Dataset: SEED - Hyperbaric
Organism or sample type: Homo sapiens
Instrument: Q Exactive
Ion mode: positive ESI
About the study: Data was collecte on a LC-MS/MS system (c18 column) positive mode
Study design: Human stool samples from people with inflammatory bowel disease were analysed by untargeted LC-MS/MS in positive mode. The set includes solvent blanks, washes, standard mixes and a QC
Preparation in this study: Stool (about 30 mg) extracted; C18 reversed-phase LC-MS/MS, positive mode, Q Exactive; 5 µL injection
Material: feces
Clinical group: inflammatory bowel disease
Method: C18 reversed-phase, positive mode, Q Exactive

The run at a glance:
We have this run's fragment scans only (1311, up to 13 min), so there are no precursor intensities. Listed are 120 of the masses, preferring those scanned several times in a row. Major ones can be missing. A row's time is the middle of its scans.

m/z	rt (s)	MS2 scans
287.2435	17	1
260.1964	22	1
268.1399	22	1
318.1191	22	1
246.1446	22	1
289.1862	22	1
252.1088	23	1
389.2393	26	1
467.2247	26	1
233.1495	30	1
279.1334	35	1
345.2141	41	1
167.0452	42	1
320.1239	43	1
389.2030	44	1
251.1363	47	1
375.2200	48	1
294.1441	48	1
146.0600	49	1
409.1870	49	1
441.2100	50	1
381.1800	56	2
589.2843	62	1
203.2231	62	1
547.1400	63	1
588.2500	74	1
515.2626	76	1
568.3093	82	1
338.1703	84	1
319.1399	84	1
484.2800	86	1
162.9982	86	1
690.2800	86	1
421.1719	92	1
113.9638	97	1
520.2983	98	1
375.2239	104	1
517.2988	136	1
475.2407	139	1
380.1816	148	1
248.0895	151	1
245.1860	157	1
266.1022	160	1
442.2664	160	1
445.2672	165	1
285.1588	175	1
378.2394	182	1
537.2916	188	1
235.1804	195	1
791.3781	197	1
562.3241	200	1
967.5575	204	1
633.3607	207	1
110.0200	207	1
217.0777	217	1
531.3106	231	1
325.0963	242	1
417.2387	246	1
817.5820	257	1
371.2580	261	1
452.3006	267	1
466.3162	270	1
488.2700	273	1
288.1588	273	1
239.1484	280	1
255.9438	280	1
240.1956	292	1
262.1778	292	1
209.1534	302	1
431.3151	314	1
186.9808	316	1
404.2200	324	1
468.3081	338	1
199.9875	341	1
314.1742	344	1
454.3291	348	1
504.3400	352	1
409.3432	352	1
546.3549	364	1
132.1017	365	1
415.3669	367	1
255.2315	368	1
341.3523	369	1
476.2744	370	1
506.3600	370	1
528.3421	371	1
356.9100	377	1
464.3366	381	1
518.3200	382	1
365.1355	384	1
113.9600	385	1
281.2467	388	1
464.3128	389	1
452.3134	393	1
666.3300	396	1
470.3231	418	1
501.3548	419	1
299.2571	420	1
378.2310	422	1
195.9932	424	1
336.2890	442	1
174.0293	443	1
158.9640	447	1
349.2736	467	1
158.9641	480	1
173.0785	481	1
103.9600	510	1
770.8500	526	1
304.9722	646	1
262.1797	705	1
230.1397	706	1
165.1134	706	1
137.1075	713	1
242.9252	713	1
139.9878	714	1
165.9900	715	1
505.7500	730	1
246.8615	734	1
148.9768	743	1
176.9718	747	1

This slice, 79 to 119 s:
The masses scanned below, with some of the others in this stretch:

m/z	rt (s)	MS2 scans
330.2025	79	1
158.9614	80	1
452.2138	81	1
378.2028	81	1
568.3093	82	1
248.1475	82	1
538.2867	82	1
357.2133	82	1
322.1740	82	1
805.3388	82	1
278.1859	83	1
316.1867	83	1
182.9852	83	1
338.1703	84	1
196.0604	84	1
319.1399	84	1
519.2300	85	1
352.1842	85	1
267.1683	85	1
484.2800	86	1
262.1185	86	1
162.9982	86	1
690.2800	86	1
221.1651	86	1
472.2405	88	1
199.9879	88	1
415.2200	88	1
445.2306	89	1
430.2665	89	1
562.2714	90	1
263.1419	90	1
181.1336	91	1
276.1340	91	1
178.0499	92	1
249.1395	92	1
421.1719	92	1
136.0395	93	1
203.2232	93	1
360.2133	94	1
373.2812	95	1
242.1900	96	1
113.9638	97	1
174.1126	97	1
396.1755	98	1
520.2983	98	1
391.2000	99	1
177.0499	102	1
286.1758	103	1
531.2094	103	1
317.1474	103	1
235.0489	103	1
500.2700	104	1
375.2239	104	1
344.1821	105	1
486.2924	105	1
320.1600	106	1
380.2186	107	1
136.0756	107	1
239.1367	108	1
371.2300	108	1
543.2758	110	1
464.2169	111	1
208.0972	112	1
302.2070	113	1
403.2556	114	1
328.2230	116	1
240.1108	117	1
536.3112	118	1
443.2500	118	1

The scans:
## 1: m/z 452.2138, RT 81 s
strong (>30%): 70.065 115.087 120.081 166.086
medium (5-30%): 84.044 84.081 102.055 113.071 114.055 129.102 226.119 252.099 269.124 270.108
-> C20H30N5O7+; most likely C20H29N5O7 as [M+H]+. No structure assigned. Estimated probability 0.99.
Structure candidates for C20H29N5O7 [M+H]+, most likely first: 0.22 NC(=O)NCCCC(NC(=O)C(N)CCC(=O)O)C(=O)NC(Cc1ccccc1)C(=O)O (in silico); 0.78 something else
Peak assignments: 270.108 C11H16N3O5+ loss of C9H14N2O2; 269.124 C11H17N4O4+ loss of C9H13NO3; 252.099 C11H14N3O4+; 226.119 C10H16N3O3+; 166.086 C9H12NO2+; 129.102 C6H13N2O+; 120.081 C8H10N+; 115.087 C5H11N2O+; 114.055 C5H8NO2+; 113.071 C5H9N2O+; 102.055 C4H8NO2+; 84.081 C5H10N+; 84.044 C4H6NO+; 70.065 C4H8N+

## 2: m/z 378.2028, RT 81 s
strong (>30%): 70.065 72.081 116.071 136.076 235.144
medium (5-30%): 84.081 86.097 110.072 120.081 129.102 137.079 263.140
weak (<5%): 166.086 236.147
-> C19H28N3O5+; most likely C19H27N3O5 as [M+H]+. No structure assigned. Estimated probability 0.98. Class: Carboxylic acids and derivatives.
Structure candidates for C19H27N3O5 [M+H]+, most likely first: 0.27 Val-Tyr-Pro, CC(C)C(N)C(=O)NC(Cc1ccc(O)cc1)C(=O)N1CCCC1C(=O)O; 0.20 Tyr-Val-Pro, CC(C)C(NC(=O)C(N)Cc1ccc(O)cc1)C(=O)N1CCCC1C(=O)O; 0.53 something else
Peak assignments: 263.140 C14H19N2O3+ loss of C5H9NO2; 235.144 C13H19N2O2+ loss of C6H9NO3; 136.076 C8H10NO+; 129.102 C6H13N2O+; 120.081 C8H10N+; 116.071 C5H10NO2+; 110.072 C5H8N3+; 86.097 C5H12N+; 84.081 C5H10N+; 72.081 C4H10N+; 70.065 C4H8N+

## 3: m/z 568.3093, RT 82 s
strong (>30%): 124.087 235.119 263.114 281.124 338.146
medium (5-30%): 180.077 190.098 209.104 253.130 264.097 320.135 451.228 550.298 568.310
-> C25H42N7O8+; most likely C25H41N7O8 as [M+H]+. No structure assigned. Estimated probability 0.96. Class: Polypeptides.
Peak assignments: 568.310 C25H42N7O8+ precursor; 550.298 C25H40N7O7+ loss of H2O; 338.146 C14H20N5O5+; 253.130 C11H17N4O3+; 235.119 C11H15N4O2+; 209.104 C9H13N4O2+; 190.098 C10H12N3O+; 180.077 C8H10N3O2+; 124.087 C6H10N3+

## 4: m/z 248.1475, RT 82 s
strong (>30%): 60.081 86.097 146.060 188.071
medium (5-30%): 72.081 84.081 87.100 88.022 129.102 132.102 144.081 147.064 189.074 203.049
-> Low-mass fragments fit 144.081 C10H10N+, 132.102 C6H14NO2+, 129.102 C6H13N2O+, 86.097 C5H12N+, 84.081 C5H10N+, 72.081 C4H10N+, 60.081 C3H10N+. Possible markers: 86.097 (leucine or isoleucine immonium). No formula scored well. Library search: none.

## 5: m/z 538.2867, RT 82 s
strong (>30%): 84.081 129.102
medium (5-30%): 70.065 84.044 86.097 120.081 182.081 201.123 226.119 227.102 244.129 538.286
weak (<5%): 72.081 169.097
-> C25H40N5O8+; most likely C25H39N5O8 as [M+H]+. No structure assigned. Estimated probability 0.98. Class: Polypeptides.
Structure candidates for C25H39N5O8 [M+H]+, most likely first: 0.17 CC(C)CC(NC(=O)C(CC(=O)O)NC(=O)C(N)CCCCN)C(=O)NC(Cc1ccc(O)cc1)C(=O)O (in silico); 0.04 CCC(C)C(NC(=O)C(CC(=O)O)NC(=O)C(N)CCCCN)C(=O)NC(Cc1ccc(O)cc1)C(=O)O (in silico); 0.79 something else
Peak assignments: 538.286 C25H40N5O8+ precursor; 244.129 C10H18N3O4+; 227.102 C10H15N2O4+; 226.119 C10H16N3O3+; 201.123 C9H17N2O3+; 182.081 C9H12NO3+; 169.097 C8H13N2O2+; 129.102 C6H13N2O+; 120.081 C8H10N+; 86.097 C5H12N+; 84.081 C5H10N+; 84.044 C4H6NO+; 72.081 C4H10N+; 70.065 C4H8N+

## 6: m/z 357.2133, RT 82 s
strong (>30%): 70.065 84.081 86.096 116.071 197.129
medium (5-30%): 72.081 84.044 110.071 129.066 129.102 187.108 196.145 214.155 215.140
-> C16H29N4O5+; most likely C16H28N4O5 as [M+H]+. No structure assigned. Estimated probability 0.99. Class: Carboxylic acids and derivatives.
Structure candidates for C16H28N4O5 [M+H]+, most likely first: 0.15 Gln-Ile-Pro, CCC(C)C(NC(=O)C(N)CCC(N)=O)C(=O)N1CCCC1C(=O)O; 0.08 Gln-Leu-Pro, CC(C)CC(NC(=O)C(N)CCC(N)=O)C(=O)N1CCCC1C(=O)O; 0.77 something else
Peak assignments: 215.140 C10H19N2O3+ loss of C6H10N2O2; 214.155 C10H20N3O2+ loss of C6H9NO3; 197.129 C10H17N2O2+ loss of C6H12N2O3; 196.145 C10H18N3O+ loss of C6H11NO4; 187.108 C8H15N2O3+ loss of C8H14N2O2; 129.102 C6H13N2O+; 129.066 C5H9N2O2+; 116.071 C5H10NO2+; 110.071 C5H8N3+; 86.096 C5H12N+; 84.081 C5H10N+; 84.044 C4H6NO+; 72.081 C4H10N+; 70.065 C4H8N+

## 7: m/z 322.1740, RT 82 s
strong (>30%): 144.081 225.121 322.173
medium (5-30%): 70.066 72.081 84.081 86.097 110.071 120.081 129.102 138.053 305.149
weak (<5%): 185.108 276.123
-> C14H25N3NaO4+; most likely C14H25N3O4 as [M+Na]+. No structure assigned. Estimated probability 0.96.
Peak assignments: 322.173 C14H25N3NaO4+ precursor; 225.121 C9H18N2NaO3+ loss of C5H7NO; 185.108 C12H13N2+; 144.081 C10H10N+; 138.053 C5H9NNaO2+ loss of C9H16N2O2; 129.102 C6H13N2O+ loss of C8H12NNaO3; 120.081 C8H10N+; 110.071 C5H8N3+; 86.097 C5H12N+; 84.081 C5H10N+; 72.081 C4H10N+; 70.066 C4H8N+

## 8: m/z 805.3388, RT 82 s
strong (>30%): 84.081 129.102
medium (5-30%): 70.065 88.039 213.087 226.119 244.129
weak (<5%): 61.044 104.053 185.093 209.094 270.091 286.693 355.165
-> Best ion formula, uncertain: C32H53N8O14S+. Estimated probability 0.73.
Peak assignments: 244.129 C10H18N3O4+; 226.119 C10H16N3O3+; 129.102 C6H13N2O+; 104.053 C4H10NS+; 88.039 C3H6NO2+; 84.081 C5H10N+; 70.065 C4H8N+

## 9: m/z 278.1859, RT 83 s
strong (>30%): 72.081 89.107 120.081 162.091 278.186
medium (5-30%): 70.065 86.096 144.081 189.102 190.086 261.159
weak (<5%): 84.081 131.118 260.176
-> [M+H]+ of C15H23N3O2, probably 2-acetamido-N-(4-aminobutyl)-3-phenylpropanamide, CC(=O)NC(Cc1ccccc1)C(=O)NCCCCN. Estimated probability 0.74. Class: Carboxylic acids and derivatives.
Structure candidates for C15H23N3O2 [M+H]+, most likely first: 0.74 2-acetamido-N-(4-aminobutyl)-3-phenylpropanamide, CC(=O)NC(Cc1ccccc1)C(=O)NCCCCN; 0.26 something else
Peak assignments: 278.186 C15H24N3O2+ precursor; 261.159 C15H21N2O2+ loss of NH3; 260.176 C15H22N3O+ loss of H2O; 190.086 C11H12NO2+ loss of C4H12N2; 189.102 C11H13N2O+ loss of C4H11NO; 162.091 C10H12NO+ loss of C5H12N2O; 144.081 C10H10N+ loss of C5H14N2O2; 120.081 C8H10N+ phenylalanine immonium; 89.107 C4H13N2+ loss of C11H11NO2; 86.096 C5H12N+ loss of C10H12N2O2; 84.081 C5H10N+ loss of C10H14N2O2; 72.081 C4H10N+; 70.065 C4H8N+

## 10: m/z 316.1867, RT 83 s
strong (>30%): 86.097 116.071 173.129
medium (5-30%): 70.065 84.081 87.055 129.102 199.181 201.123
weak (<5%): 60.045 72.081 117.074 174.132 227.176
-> C14H26N3O5+; most likely C14H25N3O5 as [M+H]+. No structure assigned. Estimated probability 0.99. Class: Carboxylic acids and derivatives.
Structure candidates for C14H25N3O5 [M+H]+, most likely first: 0.17 Ser-Ile-Pro, CCC(C)C(NC(=O)C(N)CO)C(=O)N1CCCC1C(=O)O; 0.05 Ser-Leu-Pro, CC(C)CC(NC(=O)C(N)CO)C(=O)N1CCCC1C(=O)O; 0.05 Ile-Ser-Pro, CCC(C)C(N)C(=O)NC(CO)C(=O)N1CCCC1C(=O)O; 0.73 something else
Peak assignments: 201.123 C9H17N2O3+ loss of C5H9NO2; 199.181 C11H23N2O+ loss of C3H3NO4; 173.129 C8H17N2O2+ loss of C6H9NO3; 129.102 C6H13N2O+ loss of C8H13NO4; 116.071 C5H10NO2+; 87.055 C3H7N2O+; 86.097 C5H12N+; 84.081 C5H10N+; 72.081 C4H10N+; 70.065 C4H8N+; 60.045 C2H6NO+

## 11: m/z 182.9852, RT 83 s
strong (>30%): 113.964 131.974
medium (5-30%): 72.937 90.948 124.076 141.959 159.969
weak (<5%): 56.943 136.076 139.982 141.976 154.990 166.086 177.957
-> Reads as inorganic or metal-containing ion. Estimated probability 0.80.

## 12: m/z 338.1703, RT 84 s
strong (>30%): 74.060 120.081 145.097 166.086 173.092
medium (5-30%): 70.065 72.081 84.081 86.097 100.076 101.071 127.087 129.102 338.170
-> [M+H]+ of C16H23N3O5; a weak lead is Thr-Ala-Phe, CC(NC(=O)C(N)C(C)O)C(=O)NC(Cc1ccccc1)C(=O)O or something close to it. Estimated probability 0.52.
Structure candidates for C16H23N3O5 [M+H]+, most likely first: 0.27 Thr-Ala-Phe, CC(NC(=O)C(N)C(C)O)C(=O)NC(Cc1ccccc1)C(=O)O; 0.05 Ala-Thr-Phe, CC(N)C(=O)NC(C(=O)NC(Cc1ccccc1)C(=O)O)C(C)O; 0.68 something else
Peak assignments: 338.170 C16H24N3O5+ precursor; 173.092 C7H13N2O3+ loss of C9H11NO2; 166.086 C9H12NO2+ loss of C7H12N2O3; 145.097 C6H13N2O2+ loss of C10H11NO3; 129.102 C6H13N2O+; 127.087 C6H11N2O+; 120.081 C8H10N+; 101.071 C4H9N2O+; 100.076 C5H10NO+; 86.097 C5H12N+; 84.081 C5H10N+; 74.060 C3H8NO+; 72.081 C4H10N+; 70.065 C4H8N+

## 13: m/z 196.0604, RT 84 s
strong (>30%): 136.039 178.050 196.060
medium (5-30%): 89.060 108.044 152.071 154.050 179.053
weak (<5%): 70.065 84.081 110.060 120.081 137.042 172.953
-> C9H10NO4+; most likely C9H9NO4 as [M+H]+. No structure assigned. Estimated probability 0.97.
Peak assignments: 196.060 C9H10NO4+ precursor; 178.050 C9H8NO3+ loss of H2O; 154.050 C7H8NO3+ loss of C2H2O; 152.071 C8H10NO2+ loss of CO2; 136.039 C7H6NO2+ loss of C2H4O2; 108.044 C6H6NO+ loss of C3H4O3

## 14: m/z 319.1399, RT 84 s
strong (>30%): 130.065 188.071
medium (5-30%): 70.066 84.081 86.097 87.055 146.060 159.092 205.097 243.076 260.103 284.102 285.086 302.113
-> [M+H]+ of C15H18N4O4; probably Asn-Trp, NC(=O)CC(N)C(=O)NC(Cc1c[nH]c2ccccc12)C(=O)O or a near isomer. Estimated probability 0.74. Class: Carboxylic acids and derivatives.
Peak assignments: 302.113 C15H16N3O4+ loss of NH3; 284.102 C15H14N3O3+ loss of H2O + NH3; 260.103 C13H14N3O3+ loss of C2H5NO; 243.076 C13H11N2O3+ loss of C2H8N2O; 205.097 C11H13N2O2+ loss of C4H6N2O2; 188.071 C11H10NO2+ loss of C4H9N3O2; 159.092 C10H11N2+ loss of C5H8N2O4; 146.060 C9H8NO+ loss of C6H11N3O3; 130.065 C9H8N+ loss of C6H11N3O4; 87.055 C3H7N2O+; 86.097 C5H12N+; 84.081 C5H10N+; 70.066 C4H8N+

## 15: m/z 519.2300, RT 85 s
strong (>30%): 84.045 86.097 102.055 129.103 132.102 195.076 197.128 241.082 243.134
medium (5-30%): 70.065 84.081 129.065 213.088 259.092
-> C21H35N4O11+; most likely C21H34N4O11 as [M+H]+. No structure assigned. Estimated probability 0.99.
Structure candidates for C21H34N4O11 [M+H]+, most likely first: 0.09 CC(C)CC(NC(=O)C(CCC(=O)O)NC(=O)C(CCC(=O)O)NC(=O)C(N)CCC(=O)O)C(=O)O (in silico); 0.06 CCC(C)C(NC(=O)C(CCC(=O)O)NC(=O)C(CCC(=O)O)NC(=O)C(N)CCC(=O)O)C(=O)O (in silico); 0.85 something else
Peak assignments: 259.092 C10H15N2O6+; 243.134 C11H19N2O4+; 241.082 C10H13N2O5+; 213.088 C9H13N2O4+; 197.128 C10H17N2O2+; 195.076 C9H11N2O3+; 132.102 C6H14NO2+; 129.103 C6H13N2O+; 129.065 C5H9N2O2+; 102.055 C4H8NO2+; 86.097 C5H12N+; 84.081 C5H10N+; 84.045 C4H6NO+; 70.065 C4H8N+

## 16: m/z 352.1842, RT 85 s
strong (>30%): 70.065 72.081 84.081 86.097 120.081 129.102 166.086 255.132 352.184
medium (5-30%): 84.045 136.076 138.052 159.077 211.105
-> C15H27N3NaO5+; most likely C15H27N3O5 as [M+Na]+. No structure assigned. Estimated probability 0.85.
Peak assignments: 352.184 C15H27N3NaO5+ precursor; 255.132 C10H20N2NaO4+ loss of C5H7NO; 211.105 C8H16N2NaO3+ loss of C7H11NO2; 166.086 C9H12NO2+ loss of C6H15N2NaO3; 159.077 C6H11N2O3+ loss of C9H16NNaO2; 138.052 C5H9NNaO2+; 136.076 C8H10NO+; 129.102 C6H13N2O+; 120.081 C8H10N+; 86.097 C5H12N+; 84.081 C5H10N+; 84.045 C4H6NO+; 72.081 C4H10N+; 70.065 C4H8N+

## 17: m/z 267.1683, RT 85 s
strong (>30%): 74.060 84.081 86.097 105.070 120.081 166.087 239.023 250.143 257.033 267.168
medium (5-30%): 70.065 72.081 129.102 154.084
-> The ion is C12H24N2NaO3+. Estimated probability 0.95. Class: Carboxylic acids and derivatives. This scan alone may not settle the call.
Peak assignments: 267.168 C12H24N2NaO3+ precursor; 166.087 C9H12NO2+; 154.084 C6H13NNaO2+ loss of C6H11NO; 129.102 C6H13N2O+ loss of C6H11NaO2; 120.081 C8H10N+; 105.070 C8H9+; 86.097 C5H12N+ loss of C7H12NNaO3; 84.081 C5H10N+ loss of C7H14NNaO3; 74.060 C3H8NO+ loss of C9H16NNaO2; 72.081 C4H10N+ loss of C8H14NNaO3; 70.065 C4H8N+ loss of C8H16NNaO3

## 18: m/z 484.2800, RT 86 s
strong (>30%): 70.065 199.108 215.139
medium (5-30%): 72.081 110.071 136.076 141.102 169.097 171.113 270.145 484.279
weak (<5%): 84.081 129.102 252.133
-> Ranked ion formulas (unconfirmed): C27H38N3O5+, score 0.52. If right, neutral C27H37N3O5, [M+H]+. If C27H38N3O5+: fragments: 270.145 C12H20N3O4+, 252.133 C12H18N3O3+, 215.139 C10H19N2O3+, 199.108 C9H15N2O3+, 171.113 C8H15N2O2+, 169.097 C8H13N2O2+, 141.102 C7H13N2O+, 136.076 C8H10NO+, 129.102 C6H13N2O+, 110.071 C5H8N3+, 84.081 C5H10N+, 72.081 C4H10N+, 70.065 C4H8N+. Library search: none.

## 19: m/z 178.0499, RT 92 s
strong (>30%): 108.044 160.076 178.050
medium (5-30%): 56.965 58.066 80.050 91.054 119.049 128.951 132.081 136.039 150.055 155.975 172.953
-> C9H8NO3+; most likely C9H7NO3 as [M+H]+. No structure assigned. Estimated probability 0.83.
Structure candidates for C9H9NO4 [M+H-H2O]+, most likely first: 0.11 N-Acetyl Mesalazine, CC(=O)Nc1ccc(O)c(C(=O)O)c1; 0.06 4-acetamidosalicylic acid, CC(=O)Nc1ccc(C(=O)O)c(O)c1; 0.83 something else
Peak assignments: 178.050 C9H8NO3+ precursor; 150.055 C8H8NO2+ loss of CO; 136.039 C7H6NO2+ loss of C2H2O; 119.049 C8H7O+ loss of CHNO2; 108.044 C6H6NO+ loss of C3H2O2; 91.054 C7H7+ loss of C2HNO3; 80.050 C5H6N+ loss of C4H2O3

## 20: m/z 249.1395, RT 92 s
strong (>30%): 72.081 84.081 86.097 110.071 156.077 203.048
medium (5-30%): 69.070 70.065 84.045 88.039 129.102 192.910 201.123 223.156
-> Low-mass fragments fit 129.102 C6H13N2O+, 88.039 C3H6NO2+, 86.097 C5H12N+, 84.081 C5H10N+, 84.045 C4H6NO+, 72.081 C4H10N+, 70.065 C4H8N+, 69.070 C5H9+. Possible markers: 86.097 (leucine or isoleucine immonium), 84.081 (lysine or pipecolate immonium), 70.065 (proline immonium). No formula scored well. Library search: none.

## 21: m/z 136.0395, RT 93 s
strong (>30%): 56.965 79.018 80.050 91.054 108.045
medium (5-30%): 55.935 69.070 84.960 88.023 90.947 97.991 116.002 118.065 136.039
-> Best ion formula, uncertain: C7H6NO2+.

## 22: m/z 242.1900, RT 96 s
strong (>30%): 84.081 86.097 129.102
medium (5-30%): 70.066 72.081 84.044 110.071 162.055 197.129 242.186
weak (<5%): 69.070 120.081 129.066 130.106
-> Low-mass fragments fit 86.097 C5H12N+, 84.081 C5H10N+, 72.081 C4H10N+, 70.066 C4H8N+. Possible markers: 86.097 (leucine or isoleucine immonium), 84.081 (lysine or pipecolate immonium). No formula scored well. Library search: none.

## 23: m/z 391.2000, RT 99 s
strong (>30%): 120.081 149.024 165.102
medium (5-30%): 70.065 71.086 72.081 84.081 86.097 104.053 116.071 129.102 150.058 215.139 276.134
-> [M+H]+ of C19H26N4O5; a weak lead is Phe-Gln-Pro, NC(=O)CCC(NC(=O)C(N)Cc1ccccc1)C(=O)N1CCCC1C(=O)O or something close to it. Estimated probability 0.67. Class: Carboxylic acids and derivatives.
Peak assignments: 276.134 C14H18N3O3+ loss of C5H9NO2; 215.139 C10H19N2O3+ loss of C9H8N2O2; 165.102 C9H13N2O+; 149.024 C8H5O3+; 129.102 C6H13N2O+; 120.081 C8H10N+; 116.071 C5H10NO2+; 86.097 C5H12N+; 84.081 C5H10N+; 72.081 C4H10N+; 71.086 C5H11+; 70.065 C4H8N+

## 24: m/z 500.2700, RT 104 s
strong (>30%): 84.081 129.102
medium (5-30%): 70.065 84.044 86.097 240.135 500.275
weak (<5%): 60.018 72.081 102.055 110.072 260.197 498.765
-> Best ion formula, uncertain: C22H38N5O8+. Estimated probability 0.79.
Peak assignments: 500.275 C22H38N5O8+ precursor; 240.135 C11H18N3O3+; 129.102 C6H13N2O+; 86.097 C5H12N+; 84.081 C5H10N+; 84.044 C4H6NO+; 70.065 C4H8N+

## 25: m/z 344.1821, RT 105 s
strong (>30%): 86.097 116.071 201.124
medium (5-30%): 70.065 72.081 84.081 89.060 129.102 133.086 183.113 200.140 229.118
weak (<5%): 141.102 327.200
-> [M+H]+ of C15H25N3O6; a weak lead is Asp-Ile-Pro, CCC(C)C(NC(=O)C(N)CC(=O)O)C(=O)N1CCCC1C(=O)O or something close to it. Estimated probability 0.56. Class: Carboxylic acids and derivatives.
Peak assignments: 229.118 C10H17N2O4+ loss of C5H9NO2; 201.124 C9H17N2O3+ loss of C6H9NO3; 200.140 C9H18N3O2+ loss of C6H8O4; 183.113 C9H15N2O2+ loss of C6H11NO4; 141.102 C7H13N2O+; 133.086 C6H13O3+; 129.102 C6H13N2O+; 116.071 C5H10NO2+; 89.060 C4H9O2+; 86.097 C5H12N+; 84.081 C5H10N+; 72.081 C4H10N+; 70.065 C4H8N+

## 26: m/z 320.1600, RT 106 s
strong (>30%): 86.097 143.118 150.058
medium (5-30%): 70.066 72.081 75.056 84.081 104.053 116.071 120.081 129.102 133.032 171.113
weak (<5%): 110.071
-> Low-mass fragments fit 171.113 C8H15N2O2+, 143.118 C7H15N2O+, 129.102 C6H13N2O+, 120.081 C8H10N+, 116.071 C5H10NO2+, 86.097 C5H12N+, 84.081 C5H10N+, 75.056 C2H7N2O+, 72.081 C4H10N+, 70.066 C4H8N+. Possible markers: 86.097 (leucine or isoleucine immonium). No formula scored well. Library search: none.

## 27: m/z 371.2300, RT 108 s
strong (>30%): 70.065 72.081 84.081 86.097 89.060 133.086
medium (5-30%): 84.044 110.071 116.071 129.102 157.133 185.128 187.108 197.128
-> Best ion formula, uncertain: C17H31N4O5+. This scan alone may not settle the call. Estimated probability 0.56.
Peak assignments: 197.128 C10H17N2O2+ loss of C7H14N2O3; 187.108 C8H15N2O3+ loss of C9H16N2O2; 185.128 C9H17N2O2+ loss of C8H14N2O3; 157.133 C8H17N2O+; 129.102 C6H13N2O+; 116.071 C5H10NO2+; 110.071 C5H8N3+; 86.097 C5H12N+; 84.081 C5H10N+; 84.044 C4H6NO+; 72.081 C4H10N+; 70.065 C4H8N+

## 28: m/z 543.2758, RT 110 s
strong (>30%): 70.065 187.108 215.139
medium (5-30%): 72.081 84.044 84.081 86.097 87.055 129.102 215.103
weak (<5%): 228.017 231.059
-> Best ion formula, uncertain: C23H39N6O9+. This ion alone may not settle the call. Estimated probability 0.61.
Peak assignments: 215.139 C10H19N2O3+; 215.103 C9H15N2O4+; 187.108 C8H15N2O3+; 129.102 C6H13N2O+; 87.055 C3H7N2O+; 86.097 C5H12N+; 84.081 C5H10N+; 84.044 C4H6NO+; 72.081 C4H10N+; 70.065 C4H8N+

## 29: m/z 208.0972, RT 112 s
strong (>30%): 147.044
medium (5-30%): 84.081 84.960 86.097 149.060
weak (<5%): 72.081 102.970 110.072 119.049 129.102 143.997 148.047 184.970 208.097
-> Best ion formula, uncertain: C11H14NO3+. Estimated probability 0.64.
Peak assignments: 208.097 C11H14NO3+ precursor; 149.060 C9H9O2+ loss of C2H5NO; 147.044 C9H7O2+ loss of C2H7NO; 84.081 C5H10N+ loss of C6H4O3

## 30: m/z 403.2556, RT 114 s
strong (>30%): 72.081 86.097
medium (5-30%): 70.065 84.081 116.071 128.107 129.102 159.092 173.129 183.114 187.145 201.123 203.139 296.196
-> C18H35N4O6+; most likely C18H34N4O6 as [M+H]+. No structure assigned. Estimated probability 0.86.
Peak assignments: 296.196 C15H26N3O3+ loss of C3H9NO3; 203.139 C9H19N2O3+; 201.123 C9H17N2O3+; 187.145 C9H19N2O2+; 183.114 C9H15N2O2+; 173.129 C8H17N2O2+; 159.092 C10H11N2+; 129.102 C6H13N2O+; 128.107 C7H14NO+; 116.071 C5H10NO2+; 86.097 C5H12N+; 84.081 C5H10N+; 72.081 C4H10N+; 70.065 C4H8N+

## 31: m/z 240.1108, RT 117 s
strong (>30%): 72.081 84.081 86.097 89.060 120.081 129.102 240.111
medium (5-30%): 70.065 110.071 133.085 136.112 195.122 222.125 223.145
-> Low-mass fragments fit 136.112 C9H14N+, 129.102 C6H13N2O+, 120.081 C8H10N+, 110.071 C5H8N3+, 89.060 C4H9O2+, 86.097 C5H12N+, 84.081 C5H10N+, 72.081 C4H10N+, 70.065 C4H8N+. Possible markers: 120.081 (phenylalanine immonium), 110.071 (histidine immonium), 89.060 (polyethylene glycol unit). Ranked ion formulas (unconfirmed): C7H19N3O4P+, score 0.43. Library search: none.

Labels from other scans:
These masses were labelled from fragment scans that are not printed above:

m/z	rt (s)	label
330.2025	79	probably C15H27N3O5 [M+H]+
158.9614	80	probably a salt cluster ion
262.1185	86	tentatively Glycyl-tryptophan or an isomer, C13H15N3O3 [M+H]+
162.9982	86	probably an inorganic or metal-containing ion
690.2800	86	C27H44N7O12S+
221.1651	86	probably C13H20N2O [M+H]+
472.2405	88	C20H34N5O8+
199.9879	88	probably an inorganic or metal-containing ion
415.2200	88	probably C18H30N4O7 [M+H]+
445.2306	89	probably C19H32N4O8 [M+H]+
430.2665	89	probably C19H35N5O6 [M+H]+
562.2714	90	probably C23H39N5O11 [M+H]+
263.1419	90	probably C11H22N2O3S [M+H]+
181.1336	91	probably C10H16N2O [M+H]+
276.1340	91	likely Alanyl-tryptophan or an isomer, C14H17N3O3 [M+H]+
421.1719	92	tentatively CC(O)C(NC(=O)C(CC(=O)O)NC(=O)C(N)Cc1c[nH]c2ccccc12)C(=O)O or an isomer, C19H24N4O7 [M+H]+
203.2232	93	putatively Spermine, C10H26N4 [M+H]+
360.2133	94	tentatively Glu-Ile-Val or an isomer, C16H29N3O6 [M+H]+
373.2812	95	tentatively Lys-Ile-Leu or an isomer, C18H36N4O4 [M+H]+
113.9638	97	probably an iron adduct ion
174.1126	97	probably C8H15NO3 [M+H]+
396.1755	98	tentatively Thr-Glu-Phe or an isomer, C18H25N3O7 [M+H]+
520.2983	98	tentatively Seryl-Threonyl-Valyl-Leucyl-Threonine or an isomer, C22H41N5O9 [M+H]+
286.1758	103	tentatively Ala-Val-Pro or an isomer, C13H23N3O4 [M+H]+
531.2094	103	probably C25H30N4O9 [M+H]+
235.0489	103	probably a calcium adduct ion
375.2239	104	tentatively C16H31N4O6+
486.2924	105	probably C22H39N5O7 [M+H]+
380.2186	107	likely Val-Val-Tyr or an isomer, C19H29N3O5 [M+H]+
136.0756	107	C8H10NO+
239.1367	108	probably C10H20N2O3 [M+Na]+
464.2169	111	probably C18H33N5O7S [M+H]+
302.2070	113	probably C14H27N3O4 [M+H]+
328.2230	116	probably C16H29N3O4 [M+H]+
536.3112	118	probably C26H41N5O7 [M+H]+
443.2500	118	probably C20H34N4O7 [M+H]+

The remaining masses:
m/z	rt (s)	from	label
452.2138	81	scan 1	probably C20H29N5O7 [M+H]+
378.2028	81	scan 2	probably C19H27N3O5 [M+H]+
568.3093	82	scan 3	probably C25H41N7O8 [M+H]+
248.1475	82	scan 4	unlabelled
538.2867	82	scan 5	probably C25H39N5O8 [M+H]+
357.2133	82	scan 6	probably C16H28N4O5 [M+H]+
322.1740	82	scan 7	probably C14H25N3O4 [M+Na]+
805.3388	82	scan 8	tentatively C32H53N8O14S+
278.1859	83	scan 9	likely 2-acetamido-N-(4-aminobutyl)-3-phenylpropanamide, C15H23N3O2 [M+H]+
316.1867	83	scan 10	probably C14H25N3O5 [M+H]+
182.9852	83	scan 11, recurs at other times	probably an inorganic or metal-containing ion (perhaps background, or a peak's tail)
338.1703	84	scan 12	tentatively Thr-Ala-Phe or an isomer, C16H23N3O5 [M+H]+
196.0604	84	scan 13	probably C9H9NO4 [M+H]+
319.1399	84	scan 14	likely Asn-Trp or an isomer, C15H18N4O4 [M+H]+
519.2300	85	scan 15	probably C21H34N4O11 [M+H]+
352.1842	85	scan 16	probably C15H27N3O5 [M+Na]+
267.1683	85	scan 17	probably C12H24N2NaO3+
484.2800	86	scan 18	unlabelled
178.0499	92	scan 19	probably C9H7NO3 [M+H]+
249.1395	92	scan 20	unlabelled
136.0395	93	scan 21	tentatively C7H6NO2+
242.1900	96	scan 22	unlabelled
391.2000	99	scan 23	tentatively Phe-Gln-Pro or an isomer, C19H26N4O5 [M+H]+
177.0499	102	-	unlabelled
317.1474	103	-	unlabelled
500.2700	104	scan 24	tentatively C22H38N5O8+
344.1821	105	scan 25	tentatively Asp-Ile-Pro or an isomer, C15H25N3O6 [M+H]+
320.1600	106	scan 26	unlabelled
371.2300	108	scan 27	tentatively C17H31N4O5+
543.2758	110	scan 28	tentatively C23H39N6O9+
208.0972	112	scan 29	tentatively C11H14NO3+
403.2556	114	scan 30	probably C18H34N4O6 [M+H]+
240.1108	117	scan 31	unlabelled